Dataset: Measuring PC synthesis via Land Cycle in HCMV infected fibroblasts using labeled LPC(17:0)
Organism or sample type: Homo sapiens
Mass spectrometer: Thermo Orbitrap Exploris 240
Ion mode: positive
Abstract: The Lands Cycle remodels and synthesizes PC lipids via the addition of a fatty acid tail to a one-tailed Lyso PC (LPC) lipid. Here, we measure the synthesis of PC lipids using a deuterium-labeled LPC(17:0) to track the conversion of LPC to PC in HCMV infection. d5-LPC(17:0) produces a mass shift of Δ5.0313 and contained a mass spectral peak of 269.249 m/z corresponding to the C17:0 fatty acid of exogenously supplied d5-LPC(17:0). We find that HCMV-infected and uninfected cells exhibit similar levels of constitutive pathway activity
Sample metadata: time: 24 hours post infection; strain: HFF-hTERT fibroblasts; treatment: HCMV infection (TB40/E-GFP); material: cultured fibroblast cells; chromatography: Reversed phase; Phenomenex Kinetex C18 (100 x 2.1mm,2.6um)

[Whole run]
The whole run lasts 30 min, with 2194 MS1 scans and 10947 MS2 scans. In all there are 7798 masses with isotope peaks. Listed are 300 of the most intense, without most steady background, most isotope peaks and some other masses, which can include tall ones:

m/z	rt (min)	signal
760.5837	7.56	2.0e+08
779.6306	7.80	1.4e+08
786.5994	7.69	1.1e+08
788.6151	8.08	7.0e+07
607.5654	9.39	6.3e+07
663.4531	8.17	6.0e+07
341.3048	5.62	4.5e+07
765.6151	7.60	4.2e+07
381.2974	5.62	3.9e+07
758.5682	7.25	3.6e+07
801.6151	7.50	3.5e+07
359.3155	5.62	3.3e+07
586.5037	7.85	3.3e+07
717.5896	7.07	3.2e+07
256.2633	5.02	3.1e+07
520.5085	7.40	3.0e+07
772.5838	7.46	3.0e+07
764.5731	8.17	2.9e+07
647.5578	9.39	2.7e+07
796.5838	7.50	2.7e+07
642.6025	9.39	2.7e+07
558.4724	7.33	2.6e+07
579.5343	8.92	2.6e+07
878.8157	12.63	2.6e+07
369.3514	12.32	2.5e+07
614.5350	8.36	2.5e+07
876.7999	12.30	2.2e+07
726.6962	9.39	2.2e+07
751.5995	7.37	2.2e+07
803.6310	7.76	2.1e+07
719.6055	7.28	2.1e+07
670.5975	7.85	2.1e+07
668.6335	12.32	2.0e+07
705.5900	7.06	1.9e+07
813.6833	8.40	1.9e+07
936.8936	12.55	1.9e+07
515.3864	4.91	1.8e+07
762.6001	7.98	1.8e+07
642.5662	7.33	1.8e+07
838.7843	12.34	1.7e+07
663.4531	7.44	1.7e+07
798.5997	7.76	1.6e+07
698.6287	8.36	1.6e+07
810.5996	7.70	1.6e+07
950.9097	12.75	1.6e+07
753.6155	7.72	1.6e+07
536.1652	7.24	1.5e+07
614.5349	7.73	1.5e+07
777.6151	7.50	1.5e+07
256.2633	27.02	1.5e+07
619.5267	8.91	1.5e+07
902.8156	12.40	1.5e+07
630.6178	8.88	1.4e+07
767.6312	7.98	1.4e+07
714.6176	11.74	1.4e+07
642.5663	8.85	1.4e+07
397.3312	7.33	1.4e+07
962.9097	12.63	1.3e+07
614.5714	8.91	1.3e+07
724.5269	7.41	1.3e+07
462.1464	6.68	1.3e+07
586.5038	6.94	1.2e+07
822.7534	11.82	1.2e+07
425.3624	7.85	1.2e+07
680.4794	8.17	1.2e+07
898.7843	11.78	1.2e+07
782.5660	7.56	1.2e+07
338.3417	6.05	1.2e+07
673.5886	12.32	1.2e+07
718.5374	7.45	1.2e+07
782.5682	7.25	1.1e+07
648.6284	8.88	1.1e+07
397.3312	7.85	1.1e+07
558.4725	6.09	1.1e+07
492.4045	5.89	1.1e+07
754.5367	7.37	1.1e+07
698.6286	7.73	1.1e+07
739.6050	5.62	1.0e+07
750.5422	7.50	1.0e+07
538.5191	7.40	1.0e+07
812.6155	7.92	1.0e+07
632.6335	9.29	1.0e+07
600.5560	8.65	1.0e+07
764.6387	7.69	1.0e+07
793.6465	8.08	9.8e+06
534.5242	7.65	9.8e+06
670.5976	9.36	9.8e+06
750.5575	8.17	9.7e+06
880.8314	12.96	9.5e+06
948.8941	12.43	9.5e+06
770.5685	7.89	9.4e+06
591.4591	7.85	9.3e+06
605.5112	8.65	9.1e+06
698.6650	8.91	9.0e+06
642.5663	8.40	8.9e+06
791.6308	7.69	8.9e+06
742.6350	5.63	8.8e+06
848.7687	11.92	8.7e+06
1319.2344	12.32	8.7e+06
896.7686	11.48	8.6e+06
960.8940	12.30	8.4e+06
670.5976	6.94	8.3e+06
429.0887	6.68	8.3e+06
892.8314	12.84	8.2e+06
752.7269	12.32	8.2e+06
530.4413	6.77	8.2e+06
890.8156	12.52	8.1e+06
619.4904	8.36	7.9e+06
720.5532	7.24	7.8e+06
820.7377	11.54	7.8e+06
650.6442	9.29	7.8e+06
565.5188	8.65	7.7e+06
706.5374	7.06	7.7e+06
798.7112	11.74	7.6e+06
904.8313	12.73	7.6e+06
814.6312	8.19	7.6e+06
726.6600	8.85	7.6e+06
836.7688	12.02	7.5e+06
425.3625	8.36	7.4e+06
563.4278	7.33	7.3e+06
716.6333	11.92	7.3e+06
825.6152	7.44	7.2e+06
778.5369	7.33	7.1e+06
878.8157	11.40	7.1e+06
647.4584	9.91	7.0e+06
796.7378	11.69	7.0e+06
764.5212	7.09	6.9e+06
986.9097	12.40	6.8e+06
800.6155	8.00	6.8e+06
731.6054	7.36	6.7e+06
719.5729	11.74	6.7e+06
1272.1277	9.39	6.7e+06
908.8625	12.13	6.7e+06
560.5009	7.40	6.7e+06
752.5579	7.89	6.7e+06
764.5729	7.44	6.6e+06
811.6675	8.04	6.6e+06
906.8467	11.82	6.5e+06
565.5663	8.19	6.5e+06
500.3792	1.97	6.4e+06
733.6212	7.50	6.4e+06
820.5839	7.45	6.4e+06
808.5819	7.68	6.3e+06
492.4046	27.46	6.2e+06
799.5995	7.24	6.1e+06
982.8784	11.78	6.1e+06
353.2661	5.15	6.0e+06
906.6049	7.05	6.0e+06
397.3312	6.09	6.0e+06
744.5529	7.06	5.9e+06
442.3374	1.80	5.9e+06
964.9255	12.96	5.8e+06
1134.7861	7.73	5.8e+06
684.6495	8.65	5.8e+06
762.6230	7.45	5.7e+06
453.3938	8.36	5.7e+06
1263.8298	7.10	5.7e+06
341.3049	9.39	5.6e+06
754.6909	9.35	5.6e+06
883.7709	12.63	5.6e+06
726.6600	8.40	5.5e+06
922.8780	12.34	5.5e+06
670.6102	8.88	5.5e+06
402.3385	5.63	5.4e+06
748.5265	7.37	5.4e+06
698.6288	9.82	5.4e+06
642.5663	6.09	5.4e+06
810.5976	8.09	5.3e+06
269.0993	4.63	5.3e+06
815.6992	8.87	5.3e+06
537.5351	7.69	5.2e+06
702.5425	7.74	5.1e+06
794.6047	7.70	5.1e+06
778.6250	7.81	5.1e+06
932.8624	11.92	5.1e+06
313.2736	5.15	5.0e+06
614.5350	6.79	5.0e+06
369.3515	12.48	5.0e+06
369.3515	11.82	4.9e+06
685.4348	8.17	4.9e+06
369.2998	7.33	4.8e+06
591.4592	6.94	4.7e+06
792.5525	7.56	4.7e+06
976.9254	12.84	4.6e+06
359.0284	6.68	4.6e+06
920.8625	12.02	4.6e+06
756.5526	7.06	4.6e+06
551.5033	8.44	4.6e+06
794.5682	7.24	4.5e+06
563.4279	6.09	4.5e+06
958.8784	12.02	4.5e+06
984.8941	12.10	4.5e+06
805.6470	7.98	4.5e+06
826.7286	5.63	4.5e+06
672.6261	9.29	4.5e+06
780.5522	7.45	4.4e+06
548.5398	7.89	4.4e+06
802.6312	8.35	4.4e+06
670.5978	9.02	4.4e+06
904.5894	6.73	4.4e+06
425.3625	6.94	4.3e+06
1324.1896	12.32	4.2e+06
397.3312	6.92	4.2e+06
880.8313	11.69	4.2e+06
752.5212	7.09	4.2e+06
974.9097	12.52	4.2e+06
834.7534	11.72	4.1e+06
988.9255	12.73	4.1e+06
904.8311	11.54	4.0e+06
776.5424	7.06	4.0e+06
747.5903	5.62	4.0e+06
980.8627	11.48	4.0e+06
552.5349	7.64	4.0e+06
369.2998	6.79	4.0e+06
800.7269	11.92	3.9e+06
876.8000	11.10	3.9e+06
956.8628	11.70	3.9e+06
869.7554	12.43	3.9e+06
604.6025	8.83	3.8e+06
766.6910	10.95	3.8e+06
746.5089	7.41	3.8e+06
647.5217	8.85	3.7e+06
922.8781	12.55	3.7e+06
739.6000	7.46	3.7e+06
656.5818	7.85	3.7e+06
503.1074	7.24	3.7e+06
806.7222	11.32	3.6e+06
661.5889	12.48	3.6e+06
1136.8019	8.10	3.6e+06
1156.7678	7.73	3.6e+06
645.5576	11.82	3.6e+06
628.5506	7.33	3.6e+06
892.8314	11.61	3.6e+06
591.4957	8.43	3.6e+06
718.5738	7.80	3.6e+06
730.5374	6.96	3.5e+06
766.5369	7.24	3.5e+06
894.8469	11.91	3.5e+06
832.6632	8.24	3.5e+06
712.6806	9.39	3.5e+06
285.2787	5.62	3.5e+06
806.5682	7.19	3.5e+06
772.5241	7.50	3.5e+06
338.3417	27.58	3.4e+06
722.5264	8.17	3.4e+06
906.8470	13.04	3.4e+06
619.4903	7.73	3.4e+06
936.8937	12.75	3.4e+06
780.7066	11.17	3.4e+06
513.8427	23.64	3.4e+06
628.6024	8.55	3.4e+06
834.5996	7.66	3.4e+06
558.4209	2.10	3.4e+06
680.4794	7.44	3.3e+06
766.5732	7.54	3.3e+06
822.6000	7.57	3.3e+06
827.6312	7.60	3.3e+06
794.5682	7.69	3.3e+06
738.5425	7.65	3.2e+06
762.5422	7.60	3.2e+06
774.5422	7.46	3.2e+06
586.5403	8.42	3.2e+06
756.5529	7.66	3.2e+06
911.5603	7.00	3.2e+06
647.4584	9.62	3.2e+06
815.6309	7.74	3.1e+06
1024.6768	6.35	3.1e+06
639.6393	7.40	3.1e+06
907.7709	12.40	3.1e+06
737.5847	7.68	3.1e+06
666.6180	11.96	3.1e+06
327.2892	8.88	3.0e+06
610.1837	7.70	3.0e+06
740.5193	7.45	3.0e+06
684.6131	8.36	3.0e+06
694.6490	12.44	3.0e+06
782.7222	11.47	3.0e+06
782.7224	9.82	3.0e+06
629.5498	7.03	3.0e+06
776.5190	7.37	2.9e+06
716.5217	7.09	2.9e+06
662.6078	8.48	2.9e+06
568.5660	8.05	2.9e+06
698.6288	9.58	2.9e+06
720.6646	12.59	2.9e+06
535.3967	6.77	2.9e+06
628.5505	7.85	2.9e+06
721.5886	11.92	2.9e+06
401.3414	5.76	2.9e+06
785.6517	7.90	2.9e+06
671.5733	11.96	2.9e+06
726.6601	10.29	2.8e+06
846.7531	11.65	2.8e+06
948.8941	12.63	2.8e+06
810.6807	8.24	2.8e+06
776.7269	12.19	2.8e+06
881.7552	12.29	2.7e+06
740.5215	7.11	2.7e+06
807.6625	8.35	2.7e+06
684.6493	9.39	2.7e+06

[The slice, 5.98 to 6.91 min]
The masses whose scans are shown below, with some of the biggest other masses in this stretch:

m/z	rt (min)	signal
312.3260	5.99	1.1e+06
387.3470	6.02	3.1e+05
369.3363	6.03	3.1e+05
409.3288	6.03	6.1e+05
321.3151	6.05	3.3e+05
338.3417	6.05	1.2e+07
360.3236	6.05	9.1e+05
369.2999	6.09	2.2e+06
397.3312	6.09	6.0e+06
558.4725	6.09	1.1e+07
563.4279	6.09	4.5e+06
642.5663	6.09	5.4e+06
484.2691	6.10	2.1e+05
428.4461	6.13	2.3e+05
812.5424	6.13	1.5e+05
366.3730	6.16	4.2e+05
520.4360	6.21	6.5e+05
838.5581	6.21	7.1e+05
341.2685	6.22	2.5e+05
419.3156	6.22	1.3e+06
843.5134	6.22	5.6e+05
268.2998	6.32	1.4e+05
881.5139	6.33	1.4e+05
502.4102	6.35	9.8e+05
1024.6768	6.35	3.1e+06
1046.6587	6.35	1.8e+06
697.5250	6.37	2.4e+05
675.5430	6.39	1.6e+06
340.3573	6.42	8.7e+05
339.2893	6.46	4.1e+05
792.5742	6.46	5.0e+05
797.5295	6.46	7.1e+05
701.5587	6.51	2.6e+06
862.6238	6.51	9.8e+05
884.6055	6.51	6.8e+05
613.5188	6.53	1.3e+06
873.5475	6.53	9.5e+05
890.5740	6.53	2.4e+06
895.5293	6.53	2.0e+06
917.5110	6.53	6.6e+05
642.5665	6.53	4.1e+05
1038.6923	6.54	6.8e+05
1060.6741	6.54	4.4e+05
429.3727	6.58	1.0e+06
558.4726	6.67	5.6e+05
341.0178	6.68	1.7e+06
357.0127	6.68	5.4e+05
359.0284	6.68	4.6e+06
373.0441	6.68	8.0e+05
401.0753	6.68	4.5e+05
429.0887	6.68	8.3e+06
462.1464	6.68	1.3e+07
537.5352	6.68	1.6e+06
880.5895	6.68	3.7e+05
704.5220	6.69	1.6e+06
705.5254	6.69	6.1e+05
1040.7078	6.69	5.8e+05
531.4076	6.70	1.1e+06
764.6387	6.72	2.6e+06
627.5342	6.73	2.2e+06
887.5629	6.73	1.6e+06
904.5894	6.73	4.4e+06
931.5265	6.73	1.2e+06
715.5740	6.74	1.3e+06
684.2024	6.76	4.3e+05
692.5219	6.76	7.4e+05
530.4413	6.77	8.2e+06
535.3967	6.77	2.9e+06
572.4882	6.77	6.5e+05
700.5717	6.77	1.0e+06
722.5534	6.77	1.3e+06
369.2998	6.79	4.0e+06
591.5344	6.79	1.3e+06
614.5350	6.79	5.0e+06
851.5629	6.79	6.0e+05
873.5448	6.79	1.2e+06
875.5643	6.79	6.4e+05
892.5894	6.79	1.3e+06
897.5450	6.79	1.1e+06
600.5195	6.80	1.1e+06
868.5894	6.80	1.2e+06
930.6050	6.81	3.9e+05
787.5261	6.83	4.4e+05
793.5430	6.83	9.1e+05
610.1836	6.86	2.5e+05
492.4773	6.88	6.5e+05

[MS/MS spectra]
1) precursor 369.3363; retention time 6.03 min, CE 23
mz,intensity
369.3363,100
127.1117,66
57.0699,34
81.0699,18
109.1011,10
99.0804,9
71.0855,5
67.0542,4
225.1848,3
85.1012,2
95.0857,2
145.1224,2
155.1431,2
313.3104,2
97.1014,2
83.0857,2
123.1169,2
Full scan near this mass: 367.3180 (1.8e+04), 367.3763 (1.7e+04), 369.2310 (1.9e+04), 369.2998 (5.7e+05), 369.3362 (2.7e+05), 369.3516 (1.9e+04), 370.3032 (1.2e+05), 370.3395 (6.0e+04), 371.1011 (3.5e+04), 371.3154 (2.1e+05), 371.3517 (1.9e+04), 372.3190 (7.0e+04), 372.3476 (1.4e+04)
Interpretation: Composition C23H45O3+; not identified further. Confidence 0.99.

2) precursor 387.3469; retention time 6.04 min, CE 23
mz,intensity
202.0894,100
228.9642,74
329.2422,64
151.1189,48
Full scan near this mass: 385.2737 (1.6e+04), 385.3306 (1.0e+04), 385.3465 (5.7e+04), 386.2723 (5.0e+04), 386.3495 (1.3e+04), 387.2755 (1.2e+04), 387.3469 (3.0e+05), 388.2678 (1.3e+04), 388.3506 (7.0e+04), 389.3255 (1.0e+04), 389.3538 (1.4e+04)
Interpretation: Tentative composition C23H47O4+. Another ion of the same compound would help confirm this. Much of the strong signal is not assigned to this ion.

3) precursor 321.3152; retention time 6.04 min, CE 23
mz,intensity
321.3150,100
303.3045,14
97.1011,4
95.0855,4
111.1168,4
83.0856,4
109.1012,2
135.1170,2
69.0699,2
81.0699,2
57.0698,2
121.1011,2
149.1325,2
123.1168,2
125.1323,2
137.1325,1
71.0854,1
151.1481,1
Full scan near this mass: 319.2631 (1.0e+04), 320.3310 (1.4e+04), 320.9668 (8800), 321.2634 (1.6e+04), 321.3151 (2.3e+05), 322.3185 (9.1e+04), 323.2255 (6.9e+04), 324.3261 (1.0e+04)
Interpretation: Peaks explained: 303.3045 C22H39+, 97.1011 C7H13+, 95.0855 C7H11+. Composition C22H41O+; not identified further. Confidence 1.00. Class: Fatty Acyls.

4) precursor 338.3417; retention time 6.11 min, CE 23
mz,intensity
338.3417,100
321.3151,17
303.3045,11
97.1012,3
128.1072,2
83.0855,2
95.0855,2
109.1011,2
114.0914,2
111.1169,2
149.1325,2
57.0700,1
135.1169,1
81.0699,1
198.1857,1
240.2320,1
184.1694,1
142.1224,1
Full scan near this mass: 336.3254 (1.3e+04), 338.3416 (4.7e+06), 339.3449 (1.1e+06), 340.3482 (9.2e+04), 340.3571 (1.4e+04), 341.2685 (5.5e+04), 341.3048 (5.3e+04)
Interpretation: C22H44NO+; most likely C22H43NO as [M+H]+. No structure assigned. Confidence 1.00. Class: Fatty Acyls.

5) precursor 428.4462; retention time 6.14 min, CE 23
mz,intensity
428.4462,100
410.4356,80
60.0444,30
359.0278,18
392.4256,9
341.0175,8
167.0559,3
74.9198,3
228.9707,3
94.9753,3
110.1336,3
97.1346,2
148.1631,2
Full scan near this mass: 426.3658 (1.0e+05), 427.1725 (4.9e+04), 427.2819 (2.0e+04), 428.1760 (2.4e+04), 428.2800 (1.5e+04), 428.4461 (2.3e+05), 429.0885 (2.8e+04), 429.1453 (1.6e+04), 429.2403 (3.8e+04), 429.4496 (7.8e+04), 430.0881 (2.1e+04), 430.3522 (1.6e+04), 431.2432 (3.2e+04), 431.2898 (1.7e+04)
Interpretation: Neutral losses: H2O to 410.4356, 2 H2O to 392.4256. Tentative composition C27H58NO2+. Confidence 0.61.

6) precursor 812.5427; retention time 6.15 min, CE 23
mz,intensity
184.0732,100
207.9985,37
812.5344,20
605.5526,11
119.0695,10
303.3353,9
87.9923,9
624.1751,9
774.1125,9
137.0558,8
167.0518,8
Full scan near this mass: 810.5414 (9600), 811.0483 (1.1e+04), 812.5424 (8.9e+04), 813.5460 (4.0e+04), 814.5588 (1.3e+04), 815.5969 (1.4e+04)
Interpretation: Probably PS 38:4, C44H78NO10P, as [M+H]+. Confidence 0.81.

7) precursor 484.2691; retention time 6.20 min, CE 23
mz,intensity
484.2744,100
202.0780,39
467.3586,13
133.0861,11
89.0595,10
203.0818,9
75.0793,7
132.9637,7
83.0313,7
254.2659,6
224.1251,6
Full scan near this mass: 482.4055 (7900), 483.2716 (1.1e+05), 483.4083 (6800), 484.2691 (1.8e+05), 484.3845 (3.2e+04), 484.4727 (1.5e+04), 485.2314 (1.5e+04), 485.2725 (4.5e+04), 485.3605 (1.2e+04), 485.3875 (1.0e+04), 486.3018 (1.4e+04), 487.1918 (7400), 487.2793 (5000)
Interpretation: No confident match or formula.

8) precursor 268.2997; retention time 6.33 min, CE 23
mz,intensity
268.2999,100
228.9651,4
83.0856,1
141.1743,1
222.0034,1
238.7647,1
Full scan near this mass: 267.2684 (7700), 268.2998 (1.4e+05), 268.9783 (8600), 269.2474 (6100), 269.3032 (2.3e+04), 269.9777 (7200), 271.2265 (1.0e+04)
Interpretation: Tentative composition C18H38N+.

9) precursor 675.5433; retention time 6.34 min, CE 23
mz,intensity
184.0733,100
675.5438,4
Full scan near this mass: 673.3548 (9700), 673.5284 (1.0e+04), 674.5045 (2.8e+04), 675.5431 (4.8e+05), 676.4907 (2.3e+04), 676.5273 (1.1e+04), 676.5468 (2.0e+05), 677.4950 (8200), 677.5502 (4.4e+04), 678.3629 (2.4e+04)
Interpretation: C37H76N2O6P+; most likely C37H75N2O6P as [M+H]+. No structure assigned. A better scan would help confirm this. Confidence 0.84.

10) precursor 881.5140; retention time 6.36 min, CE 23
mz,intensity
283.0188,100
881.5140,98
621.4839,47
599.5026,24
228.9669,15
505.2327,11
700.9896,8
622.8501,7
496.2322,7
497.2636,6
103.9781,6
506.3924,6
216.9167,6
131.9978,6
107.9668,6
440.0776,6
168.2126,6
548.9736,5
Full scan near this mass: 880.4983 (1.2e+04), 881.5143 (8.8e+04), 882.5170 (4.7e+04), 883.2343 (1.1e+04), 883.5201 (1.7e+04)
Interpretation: Peaks explained: 505.2327 C25H39NaO7P+, 497.2636 C24H43NaO7P+, 283.0188 C6H13NaO9P+. C45H79NaO13P+; most likely C45H79O13P as [M+Na]+. No structure assigned. Confidence 0.77. Class: Glycerophospholipids.

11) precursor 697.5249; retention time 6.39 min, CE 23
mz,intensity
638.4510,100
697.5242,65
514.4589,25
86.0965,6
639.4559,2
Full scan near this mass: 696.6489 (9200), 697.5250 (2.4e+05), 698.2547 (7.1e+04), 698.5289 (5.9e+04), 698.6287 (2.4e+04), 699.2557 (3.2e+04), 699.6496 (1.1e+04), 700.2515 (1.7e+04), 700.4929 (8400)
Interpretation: Comes out with scan 9, and together they fit one molecule, C37H75N2O6P, as [M+H]+ there and [M+Na]+ here. Lipid SM 32:1;O2 (C37H75N2O6P, [M+Na]+); chains and positions are not fixed. Confidence 0.92.

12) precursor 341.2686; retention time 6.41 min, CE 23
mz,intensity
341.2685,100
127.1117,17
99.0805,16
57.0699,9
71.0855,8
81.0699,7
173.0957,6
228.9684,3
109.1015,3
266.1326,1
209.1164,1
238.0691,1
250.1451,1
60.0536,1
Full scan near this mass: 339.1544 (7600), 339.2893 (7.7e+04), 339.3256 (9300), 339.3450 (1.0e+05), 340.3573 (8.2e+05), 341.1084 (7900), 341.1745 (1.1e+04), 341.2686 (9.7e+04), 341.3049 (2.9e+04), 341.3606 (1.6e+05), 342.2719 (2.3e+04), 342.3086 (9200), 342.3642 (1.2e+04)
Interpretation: Composition C20H37O4+; not identified further. Confidence 0.98.

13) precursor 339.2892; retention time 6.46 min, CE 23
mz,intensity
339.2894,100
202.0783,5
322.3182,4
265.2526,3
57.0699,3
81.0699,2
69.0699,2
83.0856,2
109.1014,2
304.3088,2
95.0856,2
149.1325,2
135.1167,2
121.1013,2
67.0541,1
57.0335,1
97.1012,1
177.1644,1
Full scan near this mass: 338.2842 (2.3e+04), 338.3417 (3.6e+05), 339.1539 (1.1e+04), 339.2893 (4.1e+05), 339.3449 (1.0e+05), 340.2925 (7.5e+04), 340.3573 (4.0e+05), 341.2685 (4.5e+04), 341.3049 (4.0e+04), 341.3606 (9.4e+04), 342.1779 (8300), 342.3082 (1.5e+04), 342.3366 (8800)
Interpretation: Composition C21H39O3+; not identified further. Confidence 0.97.

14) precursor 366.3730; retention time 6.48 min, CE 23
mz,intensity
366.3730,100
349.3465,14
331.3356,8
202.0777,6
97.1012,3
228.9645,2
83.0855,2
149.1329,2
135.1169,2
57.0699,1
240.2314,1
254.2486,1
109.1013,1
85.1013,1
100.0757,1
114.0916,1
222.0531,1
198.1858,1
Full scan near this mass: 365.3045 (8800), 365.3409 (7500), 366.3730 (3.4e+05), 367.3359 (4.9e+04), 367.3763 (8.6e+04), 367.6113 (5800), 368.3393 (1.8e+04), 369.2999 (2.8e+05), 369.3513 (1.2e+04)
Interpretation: Neutral losses: NH3 to 349.3465, H2O + NH3 to 331.3356. Assigned ions: 349.3465 C24H45O+, 331.3356 C24H43+, 97.1012 C7H13+. A weak lead: FA 24:1 amide, C24H47NO, [M+H]+. Confidence 0.63.

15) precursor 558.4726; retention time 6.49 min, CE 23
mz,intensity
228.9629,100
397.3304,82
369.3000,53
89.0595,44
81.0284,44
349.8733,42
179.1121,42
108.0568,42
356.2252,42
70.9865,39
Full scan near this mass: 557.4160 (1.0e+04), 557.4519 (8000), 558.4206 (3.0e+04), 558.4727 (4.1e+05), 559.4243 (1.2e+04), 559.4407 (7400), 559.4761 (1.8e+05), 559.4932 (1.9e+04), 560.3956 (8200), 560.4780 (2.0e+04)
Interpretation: Tentative composition C32H64NO6+. Much of the strong signal is not assigned to this ion.

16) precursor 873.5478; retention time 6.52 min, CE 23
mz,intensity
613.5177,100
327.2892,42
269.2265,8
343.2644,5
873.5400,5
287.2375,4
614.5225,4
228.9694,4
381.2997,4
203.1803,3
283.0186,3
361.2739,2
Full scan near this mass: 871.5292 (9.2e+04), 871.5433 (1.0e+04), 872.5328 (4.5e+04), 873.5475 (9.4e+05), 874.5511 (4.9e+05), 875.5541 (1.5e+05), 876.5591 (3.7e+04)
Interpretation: Lipid PI 37:4 (C46H81O13P, [M+H]+); chains and positions are not fixed. Confidence 0.97.

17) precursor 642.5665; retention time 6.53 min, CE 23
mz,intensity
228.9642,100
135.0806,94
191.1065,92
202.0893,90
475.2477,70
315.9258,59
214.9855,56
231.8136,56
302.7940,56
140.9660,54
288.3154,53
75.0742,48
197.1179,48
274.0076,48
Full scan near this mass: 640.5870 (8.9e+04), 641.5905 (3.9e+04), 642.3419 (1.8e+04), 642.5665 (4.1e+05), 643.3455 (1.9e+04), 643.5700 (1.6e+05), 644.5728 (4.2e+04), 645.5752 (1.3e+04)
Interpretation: Tentative composition C38H76NO6+. A better scan would help confirm this. Much of the strong signal is not assigned to this ion.

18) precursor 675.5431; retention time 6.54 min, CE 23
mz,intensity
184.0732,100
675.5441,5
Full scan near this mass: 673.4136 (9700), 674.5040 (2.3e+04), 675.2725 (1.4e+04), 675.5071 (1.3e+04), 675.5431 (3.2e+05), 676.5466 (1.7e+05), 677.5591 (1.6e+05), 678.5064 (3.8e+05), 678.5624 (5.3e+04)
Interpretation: Comes out with scan 11, and together they fit one molecule, C37H75N2O6P, as [M+Na]+ there and [M+H]+ here. So this ion is probably C37H76N2O6P+.

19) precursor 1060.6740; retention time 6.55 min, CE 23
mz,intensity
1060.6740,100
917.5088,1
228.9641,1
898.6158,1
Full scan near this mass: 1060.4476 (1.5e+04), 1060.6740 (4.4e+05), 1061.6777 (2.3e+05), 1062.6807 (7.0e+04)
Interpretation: [M+Na]+ of C53H99NO18; a weak lead is iGb3Cer d18:1/17:0, CCCCCCCCCCCCCC=CC(O)C(COC1OC(CO)C(OC2OC(CO)C(O)C(OC3OC(CO)C(O)C(O)C3O)C2O)C(O)C1O)NC(=O)CCCCCCCCCCCCCCCC or something close to it. Confidence 0.52. Class: Sphingolipids. Another ion of the same compound would help confirm this.

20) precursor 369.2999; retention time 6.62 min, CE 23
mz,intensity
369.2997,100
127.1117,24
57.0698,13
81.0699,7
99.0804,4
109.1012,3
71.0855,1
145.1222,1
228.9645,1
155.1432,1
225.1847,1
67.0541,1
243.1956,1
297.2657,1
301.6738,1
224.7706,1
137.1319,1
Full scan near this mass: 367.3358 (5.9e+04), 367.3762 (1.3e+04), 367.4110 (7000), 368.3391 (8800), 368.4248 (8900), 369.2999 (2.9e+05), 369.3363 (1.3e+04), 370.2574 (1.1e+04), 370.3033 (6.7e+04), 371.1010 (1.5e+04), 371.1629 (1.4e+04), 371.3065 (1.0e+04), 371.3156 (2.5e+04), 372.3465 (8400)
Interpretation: Assigned product ions: 127.1117 C8H15O+, 57.0698 C4H9+. Composition C22H41O4+; not identified further. Confidence 1.00. Class: Fatty Acyls.

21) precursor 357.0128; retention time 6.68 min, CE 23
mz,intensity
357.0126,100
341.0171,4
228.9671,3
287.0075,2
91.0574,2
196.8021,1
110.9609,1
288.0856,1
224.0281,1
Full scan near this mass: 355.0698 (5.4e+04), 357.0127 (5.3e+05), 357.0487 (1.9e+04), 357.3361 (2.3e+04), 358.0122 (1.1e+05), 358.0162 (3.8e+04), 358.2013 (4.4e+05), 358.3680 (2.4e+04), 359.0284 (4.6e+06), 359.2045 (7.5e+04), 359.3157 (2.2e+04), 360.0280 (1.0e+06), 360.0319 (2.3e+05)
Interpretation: Reads as siloxane background ion. A better scan would help confirm this. Confidence 0.93.

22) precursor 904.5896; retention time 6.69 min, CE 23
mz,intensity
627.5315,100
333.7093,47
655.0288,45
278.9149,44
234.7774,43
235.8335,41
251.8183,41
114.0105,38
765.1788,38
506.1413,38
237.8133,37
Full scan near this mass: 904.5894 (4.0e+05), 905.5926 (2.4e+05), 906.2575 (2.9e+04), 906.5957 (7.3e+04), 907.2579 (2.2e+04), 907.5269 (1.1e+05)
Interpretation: Tentative composition C47H87NO13P+. Much of the strong signal is not assigned to this ion.

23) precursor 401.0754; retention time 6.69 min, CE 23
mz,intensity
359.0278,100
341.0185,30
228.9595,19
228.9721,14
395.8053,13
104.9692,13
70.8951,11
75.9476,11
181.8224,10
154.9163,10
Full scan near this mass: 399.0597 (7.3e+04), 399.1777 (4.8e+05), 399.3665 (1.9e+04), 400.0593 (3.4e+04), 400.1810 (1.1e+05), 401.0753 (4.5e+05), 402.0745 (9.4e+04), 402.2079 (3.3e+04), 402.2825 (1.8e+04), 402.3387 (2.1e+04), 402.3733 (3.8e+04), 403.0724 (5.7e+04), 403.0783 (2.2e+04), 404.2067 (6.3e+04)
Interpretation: Reads as inorganic or metal-containing ion. Confidence 0.65.

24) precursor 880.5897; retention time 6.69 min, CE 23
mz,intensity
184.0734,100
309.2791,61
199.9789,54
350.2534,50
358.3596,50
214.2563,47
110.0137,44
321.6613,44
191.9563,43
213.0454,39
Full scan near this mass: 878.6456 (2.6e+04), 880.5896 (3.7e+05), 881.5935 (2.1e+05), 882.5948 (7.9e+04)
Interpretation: Tentative composition C45H87NO13P+. A better scan would help confirm this. Confidence 0.75.

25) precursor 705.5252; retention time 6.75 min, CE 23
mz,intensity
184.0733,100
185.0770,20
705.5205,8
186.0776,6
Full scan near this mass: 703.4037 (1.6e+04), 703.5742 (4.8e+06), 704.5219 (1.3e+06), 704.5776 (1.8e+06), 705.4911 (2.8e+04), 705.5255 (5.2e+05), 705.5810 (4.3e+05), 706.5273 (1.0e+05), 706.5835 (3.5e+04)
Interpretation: Lipid PC 30:1 (C38H74NO8P, [M+H]+); chains and positions are not fixed. The selected precursor is its M+1 isotope peak. Confidence 0.92.

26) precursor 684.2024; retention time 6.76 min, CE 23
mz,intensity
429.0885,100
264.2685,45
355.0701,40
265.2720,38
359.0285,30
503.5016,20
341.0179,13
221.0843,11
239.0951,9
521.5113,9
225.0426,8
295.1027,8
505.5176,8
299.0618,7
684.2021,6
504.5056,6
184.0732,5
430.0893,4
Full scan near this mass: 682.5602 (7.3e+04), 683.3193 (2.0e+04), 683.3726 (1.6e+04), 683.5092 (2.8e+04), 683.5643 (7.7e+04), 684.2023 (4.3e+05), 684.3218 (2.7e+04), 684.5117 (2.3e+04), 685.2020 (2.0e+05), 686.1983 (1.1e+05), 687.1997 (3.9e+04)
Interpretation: Reads as siloxane background ion. Confidence 0.95.

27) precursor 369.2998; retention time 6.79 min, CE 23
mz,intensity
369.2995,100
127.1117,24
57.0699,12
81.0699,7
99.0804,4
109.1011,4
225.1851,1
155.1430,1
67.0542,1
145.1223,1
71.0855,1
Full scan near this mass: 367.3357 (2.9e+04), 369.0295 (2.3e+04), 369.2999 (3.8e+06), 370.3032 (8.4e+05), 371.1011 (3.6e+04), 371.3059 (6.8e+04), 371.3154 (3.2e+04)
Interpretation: Composition C22H41O4+; not identified further. Confidence 1.00. Class: Fatty Acyls.

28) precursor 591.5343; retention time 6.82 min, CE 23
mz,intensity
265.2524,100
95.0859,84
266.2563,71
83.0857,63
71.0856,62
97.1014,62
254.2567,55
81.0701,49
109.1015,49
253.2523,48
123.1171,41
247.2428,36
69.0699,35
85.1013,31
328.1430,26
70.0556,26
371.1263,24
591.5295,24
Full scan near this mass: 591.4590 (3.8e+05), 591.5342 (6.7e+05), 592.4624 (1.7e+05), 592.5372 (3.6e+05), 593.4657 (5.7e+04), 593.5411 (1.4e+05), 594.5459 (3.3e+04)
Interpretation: Assigned product ions: 265.2524 C18H33O+, 95.0859 C7H11+. C38H71O4+; most likely C38H72O5 as [M+H-H2O]+. No structure assigned. Confidence 0.93. Class: Glycerolipids.

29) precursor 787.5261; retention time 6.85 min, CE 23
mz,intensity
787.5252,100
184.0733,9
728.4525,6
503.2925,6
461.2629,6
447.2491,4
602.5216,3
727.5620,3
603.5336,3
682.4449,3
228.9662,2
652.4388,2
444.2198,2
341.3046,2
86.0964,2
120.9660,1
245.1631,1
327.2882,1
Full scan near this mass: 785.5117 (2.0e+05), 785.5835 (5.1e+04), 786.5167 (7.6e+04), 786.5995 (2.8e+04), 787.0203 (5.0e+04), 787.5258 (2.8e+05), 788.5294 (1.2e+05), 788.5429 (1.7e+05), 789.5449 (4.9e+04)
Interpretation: Neutral losses: C3H9N to 728.4525.

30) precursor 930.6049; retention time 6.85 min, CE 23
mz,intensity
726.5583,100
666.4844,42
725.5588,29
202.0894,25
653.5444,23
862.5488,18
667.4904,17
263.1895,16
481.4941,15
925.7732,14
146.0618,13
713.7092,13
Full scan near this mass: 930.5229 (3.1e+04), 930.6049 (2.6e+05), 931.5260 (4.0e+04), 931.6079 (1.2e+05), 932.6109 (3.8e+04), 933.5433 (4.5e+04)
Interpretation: Tentative composition C49H89NO13P+.

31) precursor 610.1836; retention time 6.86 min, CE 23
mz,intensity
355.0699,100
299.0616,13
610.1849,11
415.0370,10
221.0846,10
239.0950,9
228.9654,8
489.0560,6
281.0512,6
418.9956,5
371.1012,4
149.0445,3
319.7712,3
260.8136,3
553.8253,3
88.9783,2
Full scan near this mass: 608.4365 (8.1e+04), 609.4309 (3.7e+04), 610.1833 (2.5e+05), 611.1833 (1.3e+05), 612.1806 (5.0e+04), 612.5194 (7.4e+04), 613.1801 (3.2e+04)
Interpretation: Reads as siloxane background ion. Confidence 0.95.

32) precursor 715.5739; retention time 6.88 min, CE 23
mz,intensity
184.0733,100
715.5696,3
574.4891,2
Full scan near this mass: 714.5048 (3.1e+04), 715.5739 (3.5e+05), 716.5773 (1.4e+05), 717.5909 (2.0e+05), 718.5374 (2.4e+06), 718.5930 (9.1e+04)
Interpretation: SM 35:2;O2, C40H79N2O6P, [M+H]+; sphingomyelin by its class-specific fragments.

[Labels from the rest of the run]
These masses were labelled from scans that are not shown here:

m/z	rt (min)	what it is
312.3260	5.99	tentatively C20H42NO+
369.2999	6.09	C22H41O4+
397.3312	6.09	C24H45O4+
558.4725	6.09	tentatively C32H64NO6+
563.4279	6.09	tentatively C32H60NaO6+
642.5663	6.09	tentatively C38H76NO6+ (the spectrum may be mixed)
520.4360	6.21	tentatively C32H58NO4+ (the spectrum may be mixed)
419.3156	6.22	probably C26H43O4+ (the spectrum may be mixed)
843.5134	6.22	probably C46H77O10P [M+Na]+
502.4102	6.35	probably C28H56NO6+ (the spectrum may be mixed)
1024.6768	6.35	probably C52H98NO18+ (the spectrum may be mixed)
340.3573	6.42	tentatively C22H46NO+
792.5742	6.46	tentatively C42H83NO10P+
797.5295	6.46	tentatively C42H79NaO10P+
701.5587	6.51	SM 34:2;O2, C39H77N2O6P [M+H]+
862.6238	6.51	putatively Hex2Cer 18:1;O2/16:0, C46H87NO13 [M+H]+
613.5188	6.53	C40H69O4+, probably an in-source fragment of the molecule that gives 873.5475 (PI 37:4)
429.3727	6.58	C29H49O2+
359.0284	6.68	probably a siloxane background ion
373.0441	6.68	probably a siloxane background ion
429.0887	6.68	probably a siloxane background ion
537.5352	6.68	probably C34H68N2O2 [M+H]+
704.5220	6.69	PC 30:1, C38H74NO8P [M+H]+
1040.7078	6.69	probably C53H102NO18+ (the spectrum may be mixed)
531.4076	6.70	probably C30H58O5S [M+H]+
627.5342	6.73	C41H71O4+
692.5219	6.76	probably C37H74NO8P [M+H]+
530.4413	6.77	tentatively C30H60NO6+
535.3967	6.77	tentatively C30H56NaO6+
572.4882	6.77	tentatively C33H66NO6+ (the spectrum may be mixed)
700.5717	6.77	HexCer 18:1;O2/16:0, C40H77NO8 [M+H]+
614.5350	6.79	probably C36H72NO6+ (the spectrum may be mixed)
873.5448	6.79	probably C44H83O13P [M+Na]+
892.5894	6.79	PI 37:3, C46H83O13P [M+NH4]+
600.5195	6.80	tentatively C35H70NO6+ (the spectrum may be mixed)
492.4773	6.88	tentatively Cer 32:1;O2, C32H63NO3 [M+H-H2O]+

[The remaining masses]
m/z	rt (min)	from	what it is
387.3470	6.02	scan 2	tentatively C23H47O4+ (the spectrum may be mixed)
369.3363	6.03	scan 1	C23H45O3+
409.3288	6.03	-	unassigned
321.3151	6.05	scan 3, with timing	probably [M+H-NH3]+ of the molecule that gives 338.3417 (C22H43NO)
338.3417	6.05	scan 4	probably C22H43NO [M+H]+
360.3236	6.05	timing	probably [M+Na]+ of the molecule that gives 338.3417 (C22H43NO)
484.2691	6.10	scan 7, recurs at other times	unassigned (perhaps background, or a peak's tail)
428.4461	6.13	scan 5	tentatively C27H58NO2+
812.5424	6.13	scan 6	likely PS 38:4, C44H78NO10P [M+H]+
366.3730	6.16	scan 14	tentatively FA 24:1 amide, C24H47NO [M+H]+, usually a lab contaminant
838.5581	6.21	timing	probably [M+NH4]+ of the molecule that gives 843.5134 (C46H77O10P)
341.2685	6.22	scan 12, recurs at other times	C20H37O4+ (perhaps background, or a peak's tail)
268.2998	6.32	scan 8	tentatively C18H38N+
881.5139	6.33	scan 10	probably C45H79O13P [M+Na]+
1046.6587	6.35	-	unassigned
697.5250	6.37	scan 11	SM 32:1;O2, C37H75N2O6P [M+Na]+
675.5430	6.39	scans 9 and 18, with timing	probably [M+H]+ of the molecule that gives 697.5250 (SM 32:1;O2)
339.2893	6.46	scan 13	C21H39O3+
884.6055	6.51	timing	probably [M+Na]+ of the molecule that gives 862.6238 (putatively Hex2Cer 18:1;O2/16:0)
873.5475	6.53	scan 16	PI 37:4, C46H81O13P [M+H]+
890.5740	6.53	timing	probably [M+NH4]+ of the molecule that gives 873.5475 (PI 37:4)
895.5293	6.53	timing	probably [M+Na]+ of the molecule that gives 873.5475 (PI 37:4)
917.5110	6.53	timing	probably [M+2Na-H]+ of the molecule that gives 873.5475 (PI 37:4)
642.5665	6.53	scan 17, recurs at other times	tentatively C38H76NO6+ (the spectrum may be mixed) (perhaps background, or a peak's tail)
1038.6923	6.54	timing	probably [M+H]+ of the molecule that gives 1060.6741 (tentatively iGb3Cer d18:1/17:0 or an isomer)
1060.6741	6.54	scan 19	tentatively iGb3Cer d18:1/17:0 or an isomer, C53H99NO18 [M+Na]+
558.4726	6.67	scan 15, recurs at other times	tentatively C32H64NO6+ (the spectrum may be mixed) (perhaps background, or a peak's tail)
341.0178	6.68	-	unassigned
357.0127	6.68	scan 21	probably a siloxane background ion
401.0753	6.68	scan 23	probably an inorganic or metal-containing ion
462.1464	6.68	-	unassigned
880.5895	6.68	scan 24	tentatively C45H87NO13P+
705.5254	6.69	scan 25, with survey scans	probably an isotope peak of 704.5220
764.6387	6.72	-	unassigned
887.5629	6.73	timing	probably [M+H]+ of the molecule that gives 904.5894 (tentatively C47H83O13P)
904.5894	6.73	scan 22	tentatively C47H87NO13P+ (the spectrum may be mixed), which with 887.5629 and 931.5265 fits [M+NH4]+ of C47H83O13P
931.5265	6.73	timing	probably [M+2Na-H]+ of the molecule that gives 904.5894 (tentatively C47H83O13P)
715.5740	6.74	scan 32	SM 35:2;O2, C40H79N2O6P [M+H]+
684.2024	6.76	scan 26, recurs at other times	probably a siloxane background ion (perhaps background, or a peak's tail)
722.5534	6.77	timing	probably [M+Na]+ of the molecule that gives 700.5717 (HexCer 18:1;O2/16:0)
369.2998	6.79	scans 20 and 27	C22H41O4+
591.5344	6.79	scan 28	probably C38H72O5 [M+H-H2O]+
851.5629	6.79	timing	probably [M+H]+ of the molecule that gives 873.5448 (C44H83O13P)
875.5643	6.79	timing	probably [M+H]+ of the molecule that gives 892.5894 (PI 37:3)
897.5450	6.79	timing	probably [M+Na]+ of the molecule that gives 892.5894 (PI 37:3)
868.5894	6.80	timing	probably [M+NH4]+ of the molecule that gives 873.5448 (C44H83O13P)
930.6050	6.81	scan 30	tentatively C49H89NO13P+
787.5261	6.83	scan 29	unassigned
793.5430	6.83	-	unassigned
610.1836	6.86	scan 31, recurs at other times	probably a siloxane background ion (perhaps background, or a peak's tail)

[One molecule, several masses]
- At 6.05 min, 3 masses probably come from one molecule, C22H43NO: 338.3417 [M+H]+, 360.3236 [M+Na]+ and 321.3151 [M+H-NH3]+.
- At 6.22 min, 2 masses probably come from one molecule, C46H77O10P: 843.5134 [M+Na]+ and 838.5581 [M+NH4]+.
- At 6.37 min, 2 masses probably come from one molecule, SM 32:1;O2 (C37H75N2O6P): 697.5250 [M+Na]+ and 675.5430 [M+H]+.
- At 6.51 min, 2 masses probably come from one molecule, putatively Hex2Cer 18:1;O2/16:0 (C46H87NO13): 862.6238 [M+H]+ and 884.6055 [M+Na]+.
- At 6.53 min, 5 masses probably come from one molecule, PI 37:4 (C46H81O13P): 873.5475 [M+H]+, 895.5293 [M+Na]+, 890.5740 [M+NH4]+, 917.5110 [M+2Na-H]+ and 613.5188 fragment.
- At 6.54 min, 2 masses probably come from one molecule, tentatively iGb3Cer d18:1/17:0 or an isomer (C53H99NO18): 1060.6741 [M+Na]+ and 1038.6923 [M+H]+.
- At 6.73 min, 3 masses probably come from one molecule, C47H83O13P: 904.5894 [M+NH4]+, 887.5629 [M+H]+ and 931.5265 [M+2Na-H]+.
- At 6.77 min, 2 masses probably come from one molecule, HexCer 18:1;O2/16:0 (C40H77NO8): 700.5717 [M+H]+ and 722.5534 [M+Na]+.
- At 6.79 min, 3 masses probably come from one molecule, PI 37:3 (C46H83O13P): 892.5894 [M+NH4]+, 875.5643 [M+H]+ and 897.5450 [M+Na]+.
- At 6.79 min, 3 masses probably come from one molecule, C44H83O13P: 873.5448 [M+Na]+, 851.5629 [M+H]+ and 868.5894 [M+NH4]+.